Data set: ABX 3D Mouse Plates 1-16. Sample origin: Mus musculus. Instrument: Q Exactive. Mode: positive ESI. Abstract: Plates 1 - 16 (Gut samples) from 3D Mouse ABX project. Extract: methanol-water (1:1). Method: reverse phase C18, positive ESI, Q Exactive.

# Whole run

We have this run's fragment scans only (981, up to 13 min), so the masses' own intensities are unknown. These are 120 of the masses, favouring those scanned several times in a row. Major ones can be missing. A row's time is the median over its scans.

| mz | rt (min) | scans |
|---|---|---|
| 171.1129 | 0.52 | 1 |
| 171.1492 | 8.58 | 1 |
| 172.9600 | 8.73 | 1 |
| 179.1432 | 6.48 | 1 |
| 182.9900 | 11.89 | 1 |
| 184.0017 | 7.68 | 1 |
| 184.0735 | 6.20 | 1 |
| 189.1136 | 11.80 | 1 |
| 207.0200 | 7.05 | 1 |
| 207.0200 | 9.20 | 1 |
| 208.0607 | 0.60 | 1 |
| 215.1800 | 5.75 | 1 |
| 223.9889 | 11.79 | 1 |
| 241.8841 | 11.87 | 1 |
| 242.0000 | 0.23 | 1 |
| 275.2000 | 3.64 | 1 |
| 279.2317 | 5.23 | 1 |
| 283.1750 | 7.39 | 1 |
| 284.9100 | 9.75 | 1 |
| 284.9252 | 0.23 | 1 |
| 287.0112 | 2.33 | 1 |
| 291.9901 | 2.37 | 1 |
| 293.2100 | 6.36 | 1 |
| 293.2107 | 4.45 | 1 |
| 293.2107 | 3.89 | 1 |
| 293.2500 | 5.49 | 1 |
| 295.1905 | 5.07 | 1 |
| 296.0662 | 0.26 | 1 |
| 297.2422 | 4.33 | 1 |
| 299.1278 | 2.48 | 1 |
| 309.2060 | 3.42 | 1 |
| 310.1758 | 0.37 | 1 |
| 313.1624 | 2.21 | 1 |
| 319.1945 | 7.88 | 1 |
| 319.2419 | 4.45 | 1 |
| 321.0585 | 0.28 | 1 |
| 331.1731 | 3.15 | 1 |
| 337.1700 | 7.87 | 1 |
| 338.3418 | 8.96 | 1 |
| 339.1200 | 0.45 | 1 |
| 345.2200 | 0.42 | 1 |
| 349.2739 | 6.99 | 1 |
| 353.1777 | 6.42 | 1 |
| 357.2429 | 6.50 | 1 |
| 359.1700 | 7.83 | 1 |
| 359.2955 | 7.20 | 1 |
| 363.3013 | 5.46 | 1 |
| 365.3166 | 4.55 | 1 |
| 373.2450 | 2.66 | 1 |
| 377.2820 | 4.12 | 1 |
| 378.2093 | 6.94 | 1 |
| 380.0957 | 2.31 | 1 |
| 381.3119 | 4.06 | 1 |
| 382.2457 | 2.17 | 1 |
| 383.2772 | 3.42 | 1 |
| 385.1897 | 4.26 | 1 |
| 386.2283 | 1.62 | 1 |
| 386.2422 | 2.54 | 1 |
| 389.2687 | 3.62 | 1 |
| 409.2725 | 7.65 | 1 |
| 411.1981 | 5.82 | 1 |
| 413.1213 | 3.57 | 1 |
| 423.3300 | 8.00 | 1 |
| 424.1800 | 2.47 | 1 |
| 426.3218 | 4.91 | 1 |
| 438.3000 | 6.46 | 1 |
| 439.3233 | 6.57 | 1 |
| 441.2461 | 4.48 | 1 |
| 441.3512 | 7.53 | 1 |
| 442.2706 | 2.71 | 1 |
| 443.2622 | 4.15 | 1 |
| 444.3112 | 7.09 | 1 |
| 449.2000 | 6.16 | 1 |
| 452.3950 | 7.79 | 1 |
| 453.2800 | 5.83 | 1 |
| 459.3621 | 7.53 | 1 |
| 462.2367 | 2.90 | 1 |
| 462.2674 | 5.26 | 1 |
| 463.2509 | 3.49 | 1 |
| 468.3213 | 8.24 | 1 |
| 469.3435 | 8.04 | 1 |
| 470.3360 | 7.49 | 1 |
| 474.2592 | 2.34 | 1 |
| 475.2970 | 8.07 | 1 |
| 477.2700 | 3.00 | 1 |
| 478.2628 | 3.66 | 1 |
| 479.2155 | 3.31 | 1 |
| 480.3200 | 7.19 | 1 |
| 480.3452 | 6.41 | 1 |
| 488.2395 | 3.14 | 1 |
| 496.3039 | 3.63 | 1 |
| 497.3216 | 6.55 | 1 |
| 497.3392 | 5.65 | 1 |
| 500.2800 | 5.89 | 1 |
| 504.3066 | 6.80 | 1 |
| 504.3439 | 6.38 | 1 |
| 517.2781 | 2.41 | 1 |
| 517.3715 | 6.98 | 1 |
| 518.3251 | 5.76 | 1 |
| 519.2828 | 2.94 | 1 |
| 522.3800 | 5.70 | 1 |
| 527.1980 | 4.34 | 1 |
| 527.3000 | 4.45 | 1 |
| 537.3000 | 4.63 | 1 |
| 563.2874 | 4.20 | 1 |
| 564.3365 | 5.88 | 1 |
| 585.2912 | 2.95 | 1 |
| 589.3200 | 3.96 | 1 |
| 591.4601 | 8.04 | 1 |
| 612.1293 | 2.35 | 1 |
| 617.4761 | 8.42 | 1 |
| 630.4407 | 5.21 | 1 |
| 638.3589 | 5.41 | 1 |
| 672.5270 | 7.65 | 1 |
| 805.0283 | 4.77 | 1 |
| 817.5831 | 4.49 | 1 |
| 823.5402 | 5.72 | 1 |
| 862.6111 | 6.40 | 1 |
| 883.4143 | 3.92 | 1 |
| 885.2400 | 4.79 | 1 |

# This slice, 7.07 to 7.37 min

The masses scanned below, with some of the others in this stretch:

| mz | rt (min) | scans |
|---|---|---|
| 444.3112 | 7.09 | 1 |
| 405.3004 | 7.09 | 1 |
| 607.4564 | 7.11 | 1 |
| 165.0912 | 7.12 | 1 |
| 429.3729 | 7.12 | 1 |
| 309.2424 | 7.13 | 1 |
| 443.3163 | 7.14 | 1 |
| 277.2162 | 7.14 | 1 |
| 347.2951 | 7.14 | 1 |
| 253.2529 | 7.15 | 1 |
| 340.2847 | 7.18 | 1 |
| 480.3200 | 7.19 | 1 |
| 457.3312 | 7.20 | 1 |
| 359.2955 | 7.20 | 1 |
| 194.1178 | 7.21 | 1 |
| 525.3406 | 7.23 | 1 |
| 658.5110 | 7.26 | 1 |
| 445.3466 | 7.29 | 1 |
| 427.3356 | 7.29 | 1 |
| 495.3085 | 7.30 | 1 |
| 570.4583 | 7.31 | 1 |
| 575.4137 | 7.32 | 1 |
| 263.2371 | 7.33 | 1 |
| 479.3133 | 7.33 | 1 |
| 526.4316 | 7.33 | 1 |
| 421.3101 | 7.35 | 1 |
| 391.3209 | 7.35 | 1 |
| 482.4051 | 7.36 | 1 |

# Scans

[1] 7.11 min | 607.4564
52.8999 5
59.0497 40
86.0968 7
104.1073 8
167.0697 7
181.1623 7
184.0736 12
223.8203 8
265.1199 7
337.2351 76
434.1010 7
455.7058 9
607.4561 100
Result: Ion formula probably C34H64NaO7+. This ion alone may not settle the call.
Peak formulas, by exact mass:
607.4561 = precursor
337.2351 = C18H34NaO4+
167.0697 = C9H11O3+
59.0497 = C3H7O+

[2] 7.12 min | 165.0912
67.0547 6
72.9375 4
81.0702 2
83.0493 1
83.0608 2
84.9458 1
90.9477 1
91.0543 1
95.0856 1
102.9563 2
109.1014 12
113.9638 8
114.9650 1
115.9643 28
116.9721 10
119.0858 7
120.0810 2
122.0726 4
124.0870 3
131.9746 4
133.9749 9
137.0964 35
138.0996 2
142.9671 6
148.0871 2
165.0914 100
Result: Ion formula probably C10H13O2+. May be an in-source fragment.

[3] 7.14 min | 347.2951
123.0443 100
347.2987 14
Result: Composition C23H39O2+; not identified further.
Possible structures for C23H38O2 [M+H]+ (probability):
2-heptadecylcyclohexa-2,5-diene-1,4-dione, CCCCCCCCCCCCCCCCCC1=CC(=O)C=CC1=O, p=0.28
4-[(Z)-heptadec-10-enyl]benzene-1,2-diol, CCCCCCC=CCCCCCCCCCc1ccc(O)c(O)c1, p=0.09
heptadecenylresorcinol, CCCCCCCCCCCCCCCC=Cc1c(O)cccc1O, p=0.03
not listed, p=0.60
Peak formulas, by exact mass:
347.2987 = precursor
123.0443 = C7H7O2+

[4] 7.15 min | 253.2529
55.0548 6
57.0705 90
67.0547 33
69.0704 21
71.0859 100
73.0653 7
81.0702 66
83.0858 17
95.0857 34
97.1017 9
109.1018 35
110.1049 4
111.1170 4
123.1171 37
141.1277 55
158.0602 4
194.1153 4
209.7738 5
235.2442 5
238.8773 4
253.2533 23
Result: Composition C17H33O+; not identified further. Class: Fatty Acyls.
Peak formulas, by exact mass:
253.2533 = precursor
141.1277 = C9H17O+
123.1171 = C9H15+
111.1170 = C8H15+
109.1018 = C8H13+
97.1017 = C7H13+
95.0857 = C7H11+
83.0858 = C6H11+
81.0702 = C6H9+
73.0653 = C4H9O+
71.0859 = C5H11+
69.0704 = C5H9+
67.0547 = C5H7+
57.0705 = C4H9+
55.0548 = C4H7+

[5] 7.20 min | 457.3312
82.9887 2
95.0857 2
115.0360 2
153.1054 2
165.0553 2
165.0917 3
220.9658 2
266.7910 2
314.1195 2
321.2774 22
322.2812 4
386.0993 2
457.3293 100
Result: Fragments with one fitting formula: 165.0917 C10H13O2+, 95.0857 C7H11+. No confident formula. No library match.

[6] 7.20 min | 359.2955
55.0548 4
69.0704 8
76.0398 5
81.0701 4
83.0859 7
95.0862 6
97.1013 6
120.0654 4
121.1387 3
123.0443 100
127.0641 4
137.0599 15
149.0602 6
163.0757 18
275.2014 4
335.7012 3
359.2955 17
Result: Ion formula probably C24H39O2+. A better scan would help confirm this.
Peak formulas, by exact mass:
359.2955 = precursor
275.2014 = C18H27O2+ loss of C6H12
163.0757 = C10H11O2+
149.0602 = C9H9O2+
137.0599 = C8H9O2+
123.0443 = C7H7O2+
97.1013 = C7H13+
95.0862 = C7H11+
83.0859 = C6H11+
69.0704 = C5H9+
55.0548 = C4H7+

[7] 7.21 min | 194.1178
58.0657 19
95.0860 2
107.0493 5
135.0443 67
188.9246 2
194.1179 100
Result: Tentatively (4-carboxyphenyl)methyl-trimethylazanium, C[N+](C)(C)Cc1ccc(C(=O)O)cc1 (C11H16NO2, [M]+).
Possible structures for C11H16NO2 [M]+ (probability):
(4-carboxyphenyl)methyl-trimethylazanium, C[N+](C)(C)Cc1ccc(C(=O)O)cc1, p=0.58
(3-carboxyphenyl)methyl-trimethylazanium, C[N+](C)(C)Cc1cccc(C(=O)O)c1, p=0.06
not listed, p=0.36
Peak formulas, by exact mass:
194.1179 = precursor
135.0443 = C8H7O2+ loss of C3H9N
107.0493 = C7H7O+ loss of C4H9NO
58.0657 = C3H8N+

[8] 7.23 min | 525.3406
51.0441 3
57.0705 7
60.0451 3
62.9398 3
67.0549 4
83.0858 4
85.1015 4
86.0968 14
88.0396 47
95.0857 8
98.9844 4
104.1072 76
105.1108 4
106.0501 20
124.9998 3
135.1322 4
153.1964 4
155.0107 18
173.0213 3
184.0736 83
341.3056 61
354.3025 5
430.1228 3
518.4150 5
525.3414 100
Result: Fragments with one fitting formula: 106.0501 C3H8NO3+, 104.1072 C5H14NO+, 95.0857 C7H11+, 88.0396 C3H6NO2+, 86.0968 C5H12N+, 57.0705 C4H9+. Commonly read as 104.1072 (choline), though other structures fit. No confident formula. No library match.

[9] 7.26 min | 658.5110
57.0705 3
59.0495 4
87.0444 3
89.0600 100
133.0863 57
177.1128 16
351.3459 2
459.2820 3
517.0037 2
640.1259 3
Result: Likely formula C33H68O11 ([M+NH4]+, ion C33H72NO11+). Class: Organooxygen compounds.
Possible structures for C33H68O11 [M+NH4]+ (probability):
C13-Alcohol-10-ethoxylate, CCCCCCCCCCCCCOCCOCCOCCOCCOCCOCCOCCOCCOCCOCCO, p=0.23
CCCCCCCCCCCC(C)OCCOCCOCCOCCOCCOCCOCCOCCOCCOCCO, p=0.20
CC(C)CCCCCCCCCCOCCOCCOCCOCCOCCOCCOCCOCCOCCOCCO, p=0.05
not listed, p=0.52
Peak formulas, by exact mass:
177.1128 = C8H17O4+
133.0863 = C6H13O3+
89.0600 = C4H9O2+
59.0495 = C3H7O+

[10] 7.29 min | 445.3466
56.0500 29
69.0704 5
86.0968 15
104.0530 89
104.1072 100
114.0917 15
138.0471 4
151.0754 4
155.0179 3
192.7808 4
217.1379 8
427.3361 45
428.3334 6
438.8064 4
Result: Likely formula C24H48N2O3S ([M+H]+, ion C24H49N2O3S+).
Possible structures for C24H48N2O3S [M+H]+ (probability):
CCCCCCCCCCCCCC(=O)NC(CCSC)C(=O)NC(CO)C(C)C (in silico), p=0.17
not listed, p=0.83
Peak formulas, by exact mass:
427.3361 = C24H47N2O2S+ loss of H2O
217.1379 = C10H21N2OS+
151.0754 = C9H11O2+
114.0917 = C6H12NO+
104.1072 = C5H14NO+
104.0530 = C4H10NS+
86.0968 = C5H12N+
69.0704 = C5H9+
56.0500 = C3H6N+

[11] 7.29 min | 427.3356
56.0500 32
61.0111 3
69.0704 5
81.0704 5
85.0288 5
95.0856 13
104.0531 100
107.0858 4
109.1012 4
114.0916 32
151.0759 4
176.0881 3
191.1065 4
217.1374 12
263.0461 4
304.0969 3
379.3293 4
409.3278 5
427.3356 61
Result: Elutes with scan 10, and together they fit one molecule, C24H48N2O3S, as [M+H]+ there and [M+H-H2O]+ here. So this ion is probably C24H47N2O2S+.
Peak formulas, by exact mass:
427.3356 = precursor
217.1374 = C10H21N2OS+
151.0759 = C9H11O2+
114.0916 = C6H12NO+
104.0531 = C4H10NS+
95.0856 = C7H11+
85.0288 = C4H5O2+
81.0704 = C6H9+
69.0704 = C5H9+
56.0500 = C3H6N+

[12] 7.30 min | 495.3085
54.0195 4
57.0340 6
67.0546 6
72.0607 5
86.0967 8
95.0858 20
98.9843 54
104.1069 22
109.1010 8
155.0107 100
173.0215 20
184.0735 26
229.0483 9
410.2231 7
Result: Tentatively the lipid LPG O-18:2 (C24H47O8P, [M+H]+).
Peak formulas, by exact mass:
229.0483 = C6H14O7P+
173.0215 = C3H10O6P+
155.0107 = C3H8O5P+
109.1010 = C8H13+
98.9843 = H4O4P+
95.0858 = C7H11+
67.0546 = C5H7+
57.0340 = C3H5O+

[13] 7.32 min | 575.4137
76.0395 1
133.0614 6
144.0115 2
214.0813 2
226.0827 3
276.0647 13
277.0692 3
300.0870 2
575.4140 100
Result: Ion formula probably C29H60NaO9+. This ion alone may not settle the call.

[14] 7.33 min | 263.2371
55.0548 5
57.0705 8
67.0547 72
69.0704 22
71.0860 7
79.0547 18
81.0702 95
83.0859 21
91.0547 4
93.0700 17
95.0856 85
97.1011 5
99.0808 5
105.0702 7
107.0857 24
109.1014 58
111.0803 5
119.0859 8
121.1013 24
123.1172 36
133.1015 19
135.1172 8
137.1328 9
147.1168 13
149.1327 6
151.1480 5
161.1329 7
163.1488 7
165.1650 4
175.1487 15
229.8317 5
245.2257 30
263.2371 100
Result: Composition C18H31O+; not identified further. Class: Fatty Acyls.
Peak formulas, by exact mass:
263.2371 = precursor
175.1487 = C13H19+ loss of C5H12O
165.1650 = C12H21+ loss of C6H10O
163.1488 = C12H19+
161.1329 = C12H17+
151.1480 = C11H19+
149.1327 = C11H17+
147.1168 = C11H15+
137.1328 = C10H17+
135.1172 = C10H15+
133.1015 = C10H13+
123.1172 = C9H15+
121.1013 = C9H13+
119.0859 = C9H11+
111.0803 = C7H11O+
109.1014 = C8H13+
107.0857 = C8H11+
105.0702 = C8H9+
99.0808 = C6H11O+
97.1011 = C7H13+
95.0856 = C7H11+
93.0700 = C7H9+
91.0547 = C7H7+
83.0859 = C6H11+
81.0702 = C6H9+
79.0547 = C6H7+
71.0860 = C5H11+
69.0704 = C5H9+
67.0547 = C5H7+
57.0705 = C4H9+
55.0548 = C4H7+

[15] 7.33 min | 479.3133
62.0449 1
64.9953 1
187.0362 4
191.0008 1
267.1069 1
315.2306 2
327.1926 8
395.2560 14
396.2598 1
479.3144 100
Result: Ion formula probably C29H44NaO4+. A better scan would help confirm this.
Peak formulas, by exact mass:
479.3144 = precursor
395.2560 = C24H36NaO3+ loss of C5H8O
327.1926 = C19H28NaO3+
315.2306 = C19H32NaO2+
187.0362 = C9H8NaO3+

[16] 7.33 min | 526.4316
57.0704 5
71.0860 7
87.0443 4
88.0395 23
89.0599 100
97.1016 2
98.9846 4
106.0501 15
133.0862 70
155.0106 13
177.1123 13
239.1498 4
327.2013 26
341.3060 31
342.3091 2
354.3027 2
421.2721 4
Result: Ion formula probably C27H60NO8+.
Peak formulas, by exact mass:
327.2013 = C14H31O8+
239.1498 = C10H23O6+
71.0860 = C5H11+
57.0704 = C4H9+

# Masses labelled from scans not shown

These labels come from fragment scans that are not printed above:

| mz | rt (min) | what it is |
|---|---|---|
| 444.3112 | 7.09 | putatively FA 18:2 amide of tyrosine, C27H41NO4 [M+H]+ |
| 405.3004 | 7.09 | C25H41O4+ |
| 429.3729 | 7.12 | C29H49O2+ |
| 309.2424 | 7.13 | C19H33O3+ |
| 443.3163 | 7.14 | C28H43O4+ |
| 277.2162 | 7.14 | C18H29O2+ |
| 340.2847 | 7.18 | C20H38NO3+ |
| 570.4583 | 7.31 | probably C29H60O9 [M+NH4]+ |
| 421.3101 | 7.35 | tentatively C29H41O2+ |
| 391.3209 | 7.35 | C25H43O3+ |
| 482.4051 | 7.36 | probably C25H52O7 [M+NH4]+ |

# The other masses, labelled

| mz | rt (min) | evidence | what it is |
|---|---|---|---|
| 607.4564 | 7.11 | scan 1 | tentatively C34H64NaO7+ |
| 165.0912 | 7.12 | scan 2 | tentatively C10H13O2+ |
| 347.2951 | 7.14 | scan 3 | C23H39O2+ |
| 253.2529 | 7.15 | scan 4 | C17H33O+ |
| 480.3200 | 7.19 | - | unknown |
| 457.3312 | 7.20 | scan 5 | unknown |
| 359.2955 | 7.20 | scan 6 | tentatively C24H39O2+ |
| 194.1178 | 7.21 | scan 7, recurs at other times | tentatively (4-carboxyphenyl)methyl-trimethylazanium, C11H16NO2 [M]+, usually a lab contaminant (perhaps background, or a peak's tail) |
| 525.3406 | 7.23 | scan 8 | unknown |
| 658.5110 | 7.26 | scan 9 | probably C33H68O11 [M+NH4]+ |
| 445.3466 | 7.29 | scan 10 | probably C24H48N2O3S [M+H]+ |
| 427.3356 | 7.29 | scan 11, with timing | probably [M+H-H2O]+ of the molecule that gives 445.3466 (C24H48N2O3S) |
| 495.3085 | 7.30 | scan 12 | tentatively LPG O-18:2, C24H47O8P [M+H]+ |
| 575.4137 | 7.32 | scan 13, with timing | probably [M+Na]+ of the molecule that gives 570.4583 (C29H60O9) |
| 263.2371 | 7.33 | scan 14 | C18H31O+ |
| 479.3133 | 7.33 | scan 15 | tentatively C29H44NaO4+ |
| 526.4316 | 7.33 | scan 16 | tentatively C27H60NO8+ |

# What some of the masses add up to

- At 7.29 min, 2 masses probably come from one molecule, C24H48N2O3S: 445.3466 [M+H]+ and 427.3356 [M+H-H2O]+.
- At 7.31 min, 2 masses probably come from one molecule, C29H60O9: 570.4583 [M+NH4]+ and 575.4137 [M+Na]+.